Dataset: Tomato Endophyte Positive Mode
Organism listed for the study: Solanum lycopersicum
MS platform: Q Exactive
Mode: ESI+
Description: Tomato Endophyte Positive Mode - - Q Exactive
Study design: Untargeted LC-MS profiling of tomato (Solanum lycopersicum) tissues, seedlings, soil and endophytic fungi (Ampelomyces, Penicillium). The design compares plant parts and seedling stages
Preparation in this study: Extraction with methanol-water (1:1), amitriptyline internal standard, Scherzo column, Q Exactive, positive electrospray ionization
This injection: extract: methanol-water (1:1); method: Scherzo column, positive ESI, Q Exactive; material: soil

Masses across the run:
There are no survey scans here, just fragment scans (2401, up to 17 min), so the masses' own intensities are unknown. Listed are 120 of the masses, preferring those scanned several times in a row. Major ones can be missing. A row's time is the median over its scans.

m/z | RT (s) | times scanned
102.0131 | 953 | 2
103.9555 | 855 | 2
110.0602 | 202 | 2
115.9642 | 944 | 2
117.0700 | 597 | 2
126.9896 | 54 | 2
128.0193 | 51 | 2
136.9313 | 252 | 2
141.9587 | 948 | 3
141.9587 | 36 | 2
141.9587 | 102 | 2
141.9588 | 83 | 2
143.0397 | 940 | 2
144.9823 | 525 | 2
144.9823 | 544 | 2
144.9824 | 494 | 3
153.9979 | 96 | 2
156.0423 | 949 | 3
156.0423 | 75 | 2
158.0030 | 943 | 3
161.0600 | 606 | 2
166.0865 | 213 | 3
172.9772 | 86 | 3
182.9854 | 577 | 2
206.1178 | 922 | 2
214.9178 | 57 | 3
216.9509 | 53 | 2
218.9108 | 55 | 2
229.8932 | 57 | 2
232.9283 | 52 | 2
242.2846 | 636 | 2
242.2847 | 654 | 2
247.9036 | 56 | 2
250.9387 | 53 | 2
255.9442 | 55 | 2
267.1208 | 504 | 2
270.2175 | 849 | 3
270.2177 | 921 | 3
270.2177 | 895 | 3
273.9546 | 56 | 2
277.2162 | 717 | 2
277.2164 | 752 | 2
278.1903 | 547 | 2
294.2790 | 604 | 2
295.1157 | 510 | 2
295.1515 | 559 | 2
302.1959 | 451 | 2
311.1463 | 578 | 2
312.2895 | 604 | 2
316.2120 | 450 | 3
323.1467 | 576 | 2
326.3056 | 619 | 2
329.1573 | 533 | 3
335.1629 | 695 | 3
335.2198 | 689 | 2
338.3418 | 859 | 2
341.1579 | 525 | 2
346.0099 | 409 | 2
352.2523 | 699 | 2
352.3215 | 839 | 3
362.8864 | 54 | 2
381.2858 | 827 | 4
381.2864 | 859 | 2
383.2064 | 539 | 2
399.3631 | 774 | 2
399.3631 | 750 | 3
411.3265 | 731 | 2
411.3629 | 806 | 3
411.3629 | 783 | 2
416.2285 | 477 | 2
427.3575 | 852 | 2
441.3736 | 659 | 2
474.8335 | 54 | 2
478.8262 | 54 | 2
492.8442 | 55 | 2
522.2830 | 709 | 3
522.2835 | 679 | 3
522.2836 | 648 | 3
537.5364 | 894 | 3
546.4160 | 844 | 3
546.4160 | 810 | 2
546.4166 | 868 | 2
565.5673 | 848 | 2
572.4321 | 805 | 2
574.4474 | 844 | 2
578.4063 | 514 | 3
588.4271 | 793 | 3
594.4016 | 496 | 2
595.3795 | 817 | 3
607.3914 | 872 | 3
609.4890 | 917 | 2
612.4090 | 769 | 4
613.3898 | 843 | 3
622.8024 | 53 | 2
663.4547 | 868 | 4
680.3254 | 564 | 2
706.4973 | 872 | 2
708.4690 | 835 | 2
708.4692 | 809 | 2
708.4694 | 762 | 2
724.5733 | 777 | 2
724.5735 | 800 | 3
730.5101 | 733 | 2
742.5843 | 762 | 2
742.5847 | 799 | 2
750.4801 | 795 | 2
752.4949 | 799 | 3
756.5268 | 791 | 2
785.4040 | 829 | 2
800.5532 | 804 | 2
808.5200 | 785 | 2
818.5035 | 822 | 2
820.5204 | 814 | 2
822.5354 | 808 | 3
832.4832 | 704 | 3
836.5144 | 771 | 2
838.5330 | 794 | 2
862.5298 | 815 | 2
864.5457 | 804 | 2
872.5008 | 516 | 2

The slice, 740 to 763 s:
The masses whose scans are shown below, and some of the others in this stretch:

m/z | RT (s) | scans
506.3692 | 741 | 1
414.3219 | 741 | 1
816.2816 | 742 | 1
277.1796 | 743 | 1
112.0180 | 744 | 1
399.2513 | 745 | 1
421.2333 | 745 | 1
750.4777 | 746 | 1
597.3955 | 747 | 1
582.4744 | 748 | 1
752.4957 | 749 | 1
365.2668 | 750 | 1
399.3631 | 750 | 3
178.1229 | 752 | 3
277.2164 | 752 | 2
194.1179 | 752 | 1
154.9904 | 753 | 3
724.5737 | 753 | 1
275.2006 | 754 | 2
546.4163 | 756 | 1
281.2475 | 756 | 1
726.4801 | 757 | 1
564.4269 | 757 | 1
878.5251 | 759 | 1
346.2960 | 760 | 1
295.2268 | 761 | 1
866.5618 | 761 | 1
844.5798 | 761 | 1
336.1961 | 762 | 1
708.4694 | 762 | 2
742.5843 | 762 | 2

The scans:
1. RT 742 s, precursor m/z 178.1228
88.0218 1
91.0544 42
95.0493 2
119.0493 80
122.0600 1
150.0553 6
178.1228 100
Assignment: Composition C11H16NO+; not identified further.
Ranked candidates for C11H16NO [M]+:
[(E)-2-(4-hydroxyphenyl)ethenyl]-trimethylazanium, C[N+](C)(C)C=Cc1ccc(O)cc1 0.12
trimethyl(phenacyl)azanium, C[N+](C)(C)CC(=O)c1ccccc1 0.10
trimethyl-(4-methylbenzoyl)azanium, Cc1ccc(C(=O)[N+](C)(C)C)cc1 0.06
(2-formylphenyl)methyl-trimethylazanium, C[N+](C)(C)Cc1ccccc1C=O 0.05
not listed 0.67
Annotated peaks:
91.0544 C7H7+ loss of C4H9NO
119.0493 C8H7O+ loss of C3H9N
178.1228 C11H16NO+ precursor

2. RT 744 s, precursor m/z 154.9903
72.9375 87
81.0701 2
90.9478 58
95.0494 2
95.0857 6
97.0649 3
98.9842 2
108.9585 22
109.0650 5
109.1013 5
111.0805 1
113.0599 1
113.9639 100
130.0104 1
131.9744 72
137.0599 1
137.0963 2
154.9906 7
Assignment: Likely inorganic or metal-containing ion.

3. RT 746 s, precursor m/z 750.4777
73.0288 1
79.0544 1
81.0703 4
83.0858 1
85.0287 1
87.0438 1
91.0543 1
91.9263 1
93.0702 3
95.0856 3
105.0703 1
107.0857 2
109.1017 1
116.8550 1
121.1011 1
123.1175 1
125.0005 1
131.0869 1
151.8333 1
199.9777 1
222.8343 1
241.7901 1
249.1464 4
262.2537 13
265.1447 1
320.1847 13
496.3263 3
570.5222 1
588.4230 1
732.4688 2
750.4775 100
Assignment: [M+H]+ of C41H67NO11, probably Venturicidin A, CCC(=O)C(C)C(O)C(C)CC(C)C1OC(=O)CC2(O)CC=C(C)C(O2)C(C)=CCCCC(OC2CC(OC(N)=O)C(O)C(C)O2)C=CC(C)CC1C.
Annotated peaks:
73.0288 C3H5O2+
79.0544 C6H7+
81.0703 C6H9+
83.0858 C6H11+
85.0287 C4H5O2+
87.0438 C4H7O2+
91.0543 C7H7+
93.0702 C7H9+
95.0856 C7H11+
105.0703 C8H9+
107.0857 C8H11+
109.1017 C8H13+
121.1011 C9H13+
123.1175 C9H15+
262.2537 C18H32N+
265.1447 C15H21O4+
320.1847 C18H26NO4+
496.3263 C27H46NO7+
732.4688 C41H66NO10+ loss of H2O
750.4775 C41H68NO11+ precursor

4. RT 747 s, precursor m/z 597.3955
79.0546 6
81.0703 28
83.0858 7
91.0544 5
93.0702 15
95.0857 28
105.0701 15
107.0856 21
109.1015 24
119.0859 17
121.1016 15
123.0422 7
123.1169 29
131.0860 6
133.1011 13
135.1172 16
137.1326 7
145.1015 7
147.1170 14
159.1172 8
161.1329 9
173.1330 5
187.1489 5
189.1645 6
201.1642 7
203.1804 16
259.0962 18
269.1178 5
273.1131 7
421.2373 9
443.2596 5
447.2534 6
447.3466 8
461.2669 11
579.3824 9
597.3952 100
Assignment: Composition C40H53O4+; not identified further. Likely class: Prenol lipids.
Annotated peaks:
79.0546 C6H7+
81.0703 C6H9+
83.0858 C6H11+
91.0544 C7H7+
93.0702 C7H9+
95.0857 C7H11+
105.0701 C8H9+
107.0856 C8H11+
109.1015 C8H13+
119.0859 C9H11+
121.1016 C9H13+
123.1169 C9H15+
131.0860 C10H11+
133.1011 C10H13+
135.1172 C10H15+
137.1326 C10H17+
145.1015 C11H13+
147.1170 C11H15+
159.1172 C12H15+
161.1329 C12H17+
173.1330 C13H17+
187.1489 C14H19+
189.1645 C14H21+
201.1642 C15H21+
203.1804 C15H23+
259.0962 C15H15O4+
269.1178 C17H17O3+
273.1131 C16H17O4+
421.2373 C27H33O4+
443.2596 C30H35O3+
447.2534 C29H35O4+
447.3466 C28H47O4+
461.2669 C30H37O4+
579.3824 C40H51O3+ loss of H2O
597.3952 C40H53O4+ precursor

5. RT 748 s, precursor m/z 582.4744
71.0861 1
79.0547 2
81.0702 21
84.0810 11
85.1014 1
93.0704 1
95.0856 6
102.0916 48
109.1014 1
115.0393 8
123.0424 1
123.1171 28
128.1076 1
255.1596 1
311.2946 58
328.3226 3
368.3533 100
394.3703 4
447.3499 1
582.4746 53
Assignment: Composition C34H64NO6+; not identified further.
Annotated peaks:
81.0702 C6H9+
84.0810 C5H10N+
95.0856 C7H11+
102.0916 C5H12NO+
115.0393 C5H7O3+
123.1171 C9H15+
311.2946 C20H39O2+
368.3533 C23H46NO2+
582.4746 C34H64NO6+ precursor

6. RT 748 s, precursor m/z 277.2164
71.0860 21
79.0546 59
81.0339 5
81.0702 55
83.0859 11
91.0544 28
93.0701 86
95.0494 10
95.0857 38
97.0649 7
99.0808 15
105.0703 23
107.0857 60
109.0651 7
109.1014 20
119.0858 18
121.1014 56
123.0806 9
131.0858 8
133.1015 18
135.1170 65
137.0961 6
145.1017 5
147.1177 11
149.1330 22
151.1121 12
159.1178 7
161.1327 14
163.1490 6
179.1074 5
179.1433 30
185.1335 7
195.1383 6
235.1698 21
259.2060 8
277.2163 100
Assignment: Composition C18H29O2+; not identified further.
Annotated peaks:
71.0860 C5H11+
79.0546 C6H7+
81.0339 C5H5O+
81.0702 C6H9+
83.0859 C6H11+
91.0544 C7H7+
93.0701 C7H9+
95.0494 C6H7O+
95.0857 C7H11+
97.0649 C6H9O+
99.0808 C6H11O+
105.0703 C8H9+
107.0857 C8H11+
109.0651 C7H9O+
109.1014 C8H13+
119.0858 C9H11+
121.1014 C9H13+
123.0806 C8H11O+
131.0858 C10H11+
133.1015 C10H13+
135.1170 C10H15+
137.0961 C9H13O+
145.1017 C11H13+
147.1177 C11H15+
149.1330 C11H17+
151.1121 C10H15O+
159.1178 C12H15+
161.1327 C12H17+
163.1490 C12H19+
179.1074 C11H15O2+ loss of C7H14
179.1433 C12H19O+ loss of C6H10O
195.1383 C12H19O2+ loss of C6H10
235.1698 C15H23O2+ loss of C3H6
259.2060 C18H27O+ loss of H2O
277.2163 C18H29O2+ precursor

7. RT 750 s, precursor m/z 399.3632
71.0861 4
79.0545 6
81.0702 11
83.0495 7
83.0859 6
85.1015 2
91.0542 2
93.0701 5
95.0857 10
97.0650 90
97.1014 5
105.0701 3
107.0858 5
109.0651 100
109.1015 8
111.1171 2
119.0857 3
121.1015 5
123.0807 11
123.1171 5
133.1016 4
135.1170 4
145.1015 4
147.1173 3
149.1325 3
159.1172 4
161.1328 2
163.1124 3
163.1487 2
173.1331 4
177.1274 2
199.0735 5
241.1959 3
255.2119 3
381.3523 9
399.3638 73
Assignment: Tentatively campest-4-en-3-one, CC(C)C(C)CCC(C)C1CCC2C3CCC4=CC(=O)CCC4(C)C3CCC12C (C28H46O, [M+H]+). Likely class: Steroids and steroid derivatives.
Ranked candidates for C28H46O [M+H]+:
campest-4-en-3-one, CC(C)C(C)CCC(C)C1CCC2C3CCC4=CC(=O)CCC4(C)C3CCC12C 0.70
CCC(C)CCCC(C)C1CCC2C3CCC4=CC(=O)CCC4(C)C3CCC12C 0.03
not listed 0.27
Annotated peaks:
79.0545 C6H7+
81.0702 C6H9+
83.0495 C5H7O+
83.0859 C6H11+
93.0701 C7H9+
95.0857 C7H11+
97.0650 C6H9O+
97.1014 C7H13+
107.0858 C8H11+
109.0651 C7H9O+
109.1015 C8H13+
121.1015 C9H13+
123.0807 C8H11O+
123.1171 C9H15+
133.1016 C10H13+
159.1172 C12H15+
381.3523 C28H45+ loss of H2O
399.3638 C28H47O+ precursor

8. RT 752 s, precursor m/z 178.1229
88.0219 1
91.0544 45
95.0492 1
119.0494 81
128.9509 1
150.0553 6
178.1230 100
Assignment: Composition C11H16NO+; not identified further.
Ranked candidates for C11H16NO [M]+:
[(E)-2-(4-hydroxyphenyl)ethenyl]-trimethylazanium, C[N+](C)(C)C=Cc1ccc(O)cc1 0.12
trimethyl(phenacyl)azanium, C[N+](C)(C)CC(=O)c1ccccc1 0.10
trimethyl-(4-methylbenzoyl)azanium, Cc1ccc(C(=O)[N+](C)(C)C)cc1 0.06
(2-formylphenyl)methyl-trimethylazanium, C[N+](C)(C)Cc1ccccc1C=O 0.05
not listed 0.67
Annotated peaks:
91.0544 C7H7+ loss of C4H9NO
119.0494 C8H7O+ loss of C3H9N
178.1230 C11H16NO+ precursor

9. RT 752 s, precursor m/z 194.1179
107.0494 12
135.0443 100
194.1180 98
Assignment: Composition C11H16NO2+; not identified further.
Annotated peaks:
107.0494 C7H7O+ loss of C4H9NO
135.0443 C8H7O2+ loss of C3H9N
194.1180 C11H16NO2+ precursor

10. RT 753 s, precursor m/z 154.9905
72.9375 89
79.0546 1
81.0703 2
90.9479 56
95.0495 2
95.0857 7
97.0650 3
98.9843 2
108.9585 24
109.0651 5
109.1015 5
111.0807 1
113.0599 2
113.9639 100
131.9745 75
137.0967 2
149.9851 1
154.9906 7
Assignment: Likely inorganic or metal-containing ion.

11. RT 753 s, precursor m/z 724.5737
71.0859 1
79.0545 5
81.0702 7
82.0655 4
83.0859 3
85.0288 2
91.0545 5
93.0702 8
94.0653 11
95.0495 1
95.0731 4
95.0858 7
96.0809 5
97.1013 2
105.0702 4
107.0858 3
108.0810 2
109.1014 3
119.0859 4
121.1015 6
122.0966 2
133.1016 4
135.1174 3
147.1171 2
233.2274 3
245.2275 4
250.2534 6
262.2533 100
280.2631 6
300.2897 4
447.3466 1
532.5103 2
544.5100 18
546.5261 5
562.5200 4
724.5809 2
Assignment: Probably HexCer 36:3;O2, C42H77NO8, as [M+H]+.
Annotated peaks:
79.0545 C6H7+
81.0702 C6H9+
82.0655 C5H8N+
91.0545 C7H7+
93.0702 C7H9+
94.0653 C6H8N+
95.0858 C7H11+
96.0809 C6H10N+
105.0702 C8H9+
119.0859 C9H11+
121.1015 C9H13+
250.2534 C17H32N+
262.2533 C18H32N+
280.2631 C18H34NO+
544.5100 C36H66NO2+
546.5261 C36H68NO2+
724.5809 C42H78NO8+ precursor

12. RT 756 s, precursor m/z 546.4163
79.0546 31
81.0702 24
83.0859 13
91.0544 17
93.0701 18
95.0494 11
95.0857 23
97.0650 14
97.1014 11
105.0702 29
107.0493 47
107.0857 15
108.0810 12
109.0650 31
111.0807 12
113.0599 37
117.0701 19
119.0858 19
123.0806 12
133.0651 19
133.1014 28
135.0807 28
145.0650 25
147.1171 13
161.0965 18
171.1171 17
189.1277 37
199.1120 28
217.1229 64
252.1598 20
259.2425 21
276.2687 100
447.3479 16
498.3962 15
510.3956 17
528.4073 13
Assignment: Ion C33H56NO5+, likely [M+H]+ of C33H55NO5; structure open.
Annotated peaks:
79.0546 C6H7+
81.0702 C6H9+
83.0859 C6H11+
91.0544 C7H7+
93.0701 C7H9+
95.0494 C6H7O+
95.0857 C7H11+
97.0650 C6H9O+
97.1014 C7H13+
105.0702 C8H9+
107.0493 C7H7O+
107.0857 C8H11+
108.0810 C7H10N+
109.0650 C7H9O+
111.0807 C7H11O+
113.0599 C6H9O2+
117.0701 C9H9+
119.0858 C9H11+
123.0806 C8H11O+
133.0651 C9H9O+
133.1014 C10H13+
135.0807 C9H11O+
145.0650 C10H9O+
147.1171 C11H15+
161.0965 C11H13O+
171.1171 C13H15+
189.1277 C13H17O+
199.1120 C14H15O+
217.1229 C14H17O2+
252.1598 C14H22NO3+
259.2425 C19H31+
276.2687 C19H34N+
447.3479 C28H47O4+ loss of C5H9NO
498.3962 C32H52NO3+ loss of CH4O2
510.3956 C33H52NO3+ loss of 2 H2O
528.4073 C33H54NO4+ loss of H2O

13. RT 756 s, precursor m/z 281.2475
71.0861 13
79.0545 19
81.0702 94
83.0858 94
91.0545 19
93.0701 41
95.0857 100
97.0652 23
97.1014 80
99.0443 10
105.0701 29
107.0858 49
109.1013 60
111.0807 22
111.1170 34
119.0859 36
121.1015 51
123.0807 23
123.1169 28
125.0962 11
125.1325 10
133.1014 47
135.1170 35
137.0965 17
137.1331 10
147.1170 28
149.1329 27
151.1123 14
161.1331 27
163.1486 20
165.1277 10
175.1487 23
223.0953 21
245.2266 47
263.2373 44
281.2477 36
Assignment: Composition C18H33O2+; not identified further. Likely class: Fatty Acyls.
Annotated peaks:
71.0861 C5H11+
79.0545 C6H7+
81.0702 C6H9+
83.0858 C6H11+
91.0545 C7H7+
93.0701 C7H9+
95.0857 C7H11+
97.0652 C6H9O+
97.1014 C7H13+
99.0443 C5H7O2+
105.0701 C8H9+
107.0858 C8H11+
109.1013 C8H13+
111.0807 C7H11O+
111.1170 C8H15+
119.0859 C9H11+
121.1015 C9H13+
123.0807 C8H11O+
123.1169 C9H15+
125.0962 C8H13O+
125.1325 C9H17+
133.1014 C10H13+
135.1170 C10H15+
137.0965 C9H13O+
137.1331 C10H17+
147.1170 C11H15+
149.1329 C11H17+
151.1123 C10H15O+
163.1486 C12H19+
165.1277 C11H17O+
245.2266 C18H29+ loss of 2 H2O
263.2373 C18H31O+ loss of H2O
281.2477 C18H33O2+ precursor

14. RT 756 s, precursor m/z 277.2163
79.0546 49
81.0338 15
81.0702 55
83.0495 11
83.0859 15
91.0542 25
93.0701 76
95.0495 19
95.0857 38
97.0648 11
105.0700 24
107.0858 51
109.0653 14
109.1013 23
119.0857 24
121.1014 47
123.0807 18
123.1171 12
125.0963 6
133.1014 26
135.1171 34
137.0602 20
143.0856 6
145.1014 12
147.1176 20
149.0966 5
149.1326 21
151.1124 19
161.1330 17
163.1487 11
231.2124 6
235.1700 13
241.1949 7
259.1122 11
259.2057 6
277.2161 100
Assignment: Composition C18H29O2+; not identified further.
Annotated peaks:
79.0546 C6H7+
81.0338 C5H5O+
81.0702 C6H9+
83.0495 C5H7O+
83.0859 C6H11+
91.0542 C7H7+
93.0701 C7H9+
95.0495 C6H7O+
95.0857 C7H11+
97.0648 C6H9O+
105.0700 C8H9+
107.0858 C8H11+
109.0653 C7H9O+
109.1013 C8H13+
119.0857 C9H11+
121.1014 C9H13+
123.0807 C8H11O+
123.1171 C9H15+
125.0963 C8H13O+
133.1014 C10H13+
135.1171 C10H15+
137.0602 C8H9O2+
143.0856 C11H11+
145.1014 C11H13+
147.1176 C11H15+
149.0966 C10H13O+
149.1326 C11H17+
151.1124 C10H15O+
161.1330 C12H17+
163.1487 C12H19+
231.2124 C17H27+ loss of CH2O2
235.1700 C15H23O2+ loss of C3H6
241.1949 C18H25+ loss of 2 H2O
259.2057 C18H27O+ loss of H2O
277.2161 C18H29O2+ precursor

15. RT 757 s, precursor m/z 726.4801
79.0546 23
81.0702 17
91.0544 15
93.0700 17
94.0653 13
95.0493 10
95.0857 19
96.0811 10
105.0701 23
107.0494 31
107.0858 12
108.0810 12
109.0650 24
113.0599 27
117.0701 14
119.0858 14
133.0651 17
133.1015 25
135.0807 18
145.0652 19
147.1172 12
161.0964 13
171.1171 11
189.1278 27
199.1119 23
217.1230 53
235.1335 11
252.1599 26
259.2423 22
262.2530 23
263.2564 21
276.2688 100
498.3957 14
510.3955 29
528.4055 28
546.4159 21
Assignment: Precursor loses C6H12O6 to 546.4159. Small ions: 171.1171 C13H15+, 147.1172 C11H15+, 133.1015 C10H13+, 119.0858 C9H11+, 117.0701 C9H9+, 108.0810 C7H10N+, 107.0858 C8H11+, 105.0701 C8H9+, 96.0811 C6H10N+, 95.0857 C7H11+, 94.0653 C6H8N+, 93.0700 C7H9+, 91.0544 C7H7+, 81.0702 C6H9+, 79.0546 C6H7+. Commonly read as 91.0544 (benzyl or tropylium), though other structures fit. Candidate ion formulas, none certain: C39H68NO11+ 0.22.

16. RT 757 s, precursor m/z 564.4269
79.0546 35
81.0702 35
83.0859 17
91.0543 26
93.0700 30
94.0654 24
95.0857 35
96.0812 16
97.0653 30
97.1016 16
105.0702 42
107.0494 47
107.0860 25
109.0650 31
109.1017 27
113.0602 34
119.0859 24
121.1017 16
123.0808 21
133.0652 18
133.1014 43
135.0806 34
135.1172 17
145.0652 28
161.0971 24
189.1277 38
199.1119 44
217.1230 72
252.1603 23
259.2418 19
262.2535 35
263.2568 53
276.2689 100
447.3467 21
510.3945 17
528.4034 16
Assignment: Best ion formula, uncertain: C33H58NO6+. Another ion of the same compound would help confirm this.
Annotated peaks:
79.0546 C6H7+
81.0702 C6H9+
83.0859 C6H11+
91.0543 C7H7+
93.0700 C7H9+
94.0654 C6H8N+
95.0857 C7H11+
96.0812 C6H10N+
97.0653 C6H9O+
97.1016 C7H13+
105.0702 C8H9+
107.0494 C7H7O+
107.0860 C8H11+
109.0650 C7H9O+
109.1017 C8H13+
113.0602 C6H9O2+
119.0859 C9H11+
121.1017 C9H13+
123.0808 C8H11O+
133.0652 C9H9O+
133.1014 C10H13+
135.0806 C9H11O+
135.1172 C10H15+
145.0652 C10H9O+
161.0971 C11H13O+
189.1277 C13H17O+
199.1119 C14H15O+
217.1230 C14H17O2+
252.1603 C14H22NO3+
259.2418 C19H31+
262.2535 C18H32N+
276.2689 C19H34N+
447.3467 C28H47O4+
510.3945 C33H52NO3+ loss of 3 H2O
528.4034 C33H54NO4+ loss of 2 H2O

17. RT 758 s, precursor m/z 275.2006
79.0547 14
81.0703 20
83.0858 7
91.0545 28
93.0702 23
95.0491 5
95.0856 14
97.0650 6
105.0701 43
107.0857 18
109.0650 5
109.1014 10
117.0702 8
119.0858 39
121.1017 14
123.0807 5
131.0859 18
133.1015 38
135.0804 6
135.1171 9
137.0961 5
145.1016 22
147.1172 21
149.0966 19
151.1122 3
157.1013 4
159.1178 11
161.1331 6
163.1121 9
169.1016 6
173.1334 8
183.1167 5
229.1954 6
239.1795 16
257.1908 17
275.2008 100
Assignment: Composition C18H27O2+; not identified further. Likely class: Fatty Acyls.
Annotated peaks:
79.0547 C6H7+
81.0703 C6H9+
83.0858 C6H11+
91.0545 C7H7+
93.0702 C7H9+
95.0491 C6H7O+
95.0856 C7H11+
97.0650 C6H9O+
105.0701 C8H9+
107.0857 C8H11+
109.0650 C7H9O+
109.1014 C8H13+
117.0702 C9H9+
119.0858 C9H11+
121.1017 C9H13+
123.0807 C8H11O+
131.0859 C10H11+
133.1015 C10H13+
135.0804 C9H11O+
135.1171 C10H15+
137.0961 C9H13O+
145.1016 C11H13+
147.1172 C11H15+
149.0966 C10H13O+
151.1122 C10H15O+
157.1013 C12H13+
159.1178 C12H15+
161.1331 C12H17+
163.1121 C11H15O+
173.1334 C13H17+
229.1954 C17H25+ loss of CH2O2
239.1795 C18H23+ loss of 2 H2O
257.1908 C18H25O+ loss of H2O
275.2008 C18H27O2+ precursor

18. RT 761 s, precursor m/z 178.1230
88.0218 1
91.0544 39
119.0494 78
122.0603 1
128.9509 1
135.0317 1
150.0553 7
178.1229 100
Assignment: Composition C11H16NO+; not identified further.
Ranked candidates for C11H16NO [M]+:
[(E)-2-(4-hydroxyphenyl)ethenyl]-trimethylazanium, C[N+](C)(C)C=Cc1ccc(O)cc1 0.12
trimethyl(phenacyl)azanium, C[N+](C)(C)CC(=O)c1ccccc1 0.10
trimethyl-(4-methylbenzoyl)azanium, Cc1ccc(C(=O)[N+](C)(C)C)cc1 0.06
(2-formylphenyl)methyl-trimethylazanium, C[N+](C)(C)Cc1ccccc1C=O 0.05
not listed 0.67
Annotated peaks:
91.0544 C7H7+ loss of C4H9NO
119.0494 C8H7O+ loss of C3H9N
178.1229 C11H16NO+ precursor

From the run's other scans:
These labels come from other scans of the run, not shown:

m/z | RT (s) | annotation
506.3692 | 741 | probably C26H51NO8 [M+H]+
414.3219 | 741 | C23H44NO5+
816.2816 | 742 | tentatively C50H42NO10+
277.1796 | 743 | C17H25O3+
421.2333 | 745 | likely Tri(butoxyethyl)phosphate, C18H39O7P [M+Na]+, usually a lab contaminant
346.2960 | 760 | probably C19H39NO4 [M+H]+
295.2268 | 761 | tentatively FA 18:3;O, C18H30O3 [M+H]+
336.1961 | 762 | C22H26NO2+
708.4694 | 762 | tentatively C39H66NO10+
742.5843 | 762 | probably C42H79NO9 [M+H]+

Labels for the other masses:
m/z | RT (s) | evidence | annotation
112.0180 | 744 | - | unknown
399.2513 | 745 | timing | probably [M+H]+ of the molecule that gives 421.2333 (likely Tri(butoxyethyl)phosphate), usually a lab contaminant
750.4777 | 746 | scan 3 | likely Venturicidin A, C41H67NO11 [M+H]+
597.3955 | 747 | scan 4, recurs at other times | C40H53O4+ (perhaps background, or a peak's tail)
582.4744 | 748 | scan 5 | C34H64NO6+
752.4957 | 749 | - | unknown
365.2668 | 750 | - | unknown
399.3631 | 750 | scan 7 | tentatively campest-4-en-3-one, C28H46O [M+H]+
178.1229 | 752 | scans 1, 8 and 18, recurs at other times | C11H16NO+ (perhaps background, or a peak's tail)
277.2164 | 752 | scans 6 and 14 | C18H29O2+
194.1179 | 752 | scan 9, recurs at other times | C11H16NO2+ (perhaps background, or a peak's tail)
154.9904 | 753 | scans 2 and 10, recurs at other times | probably an inorganic or metal-containing ion (perhaps background, or a peak's tail)
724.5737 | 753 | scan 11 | likely HexCer 36:3;O2, C42H77NO8 [M+H]+
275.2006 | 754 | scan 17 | C18H27O2+
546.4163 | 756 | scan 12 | probably C33H55NO5 [M+H]+
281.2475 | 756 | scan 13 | C18H33O2+
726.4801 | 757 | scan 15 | unknown
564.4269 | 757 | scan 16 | tentatively C33H58NO6+
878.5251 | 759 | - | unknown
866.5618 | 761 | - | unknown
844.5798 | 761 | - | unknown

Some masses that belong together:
- At 745 s, 2 masses probably come from one molecule, likely Tri(butoxyethyl)phosphate (C18H39O7P), usually a lab contaminant: 421.2333 [M+Na]+ and 399.2513 [M+H]+.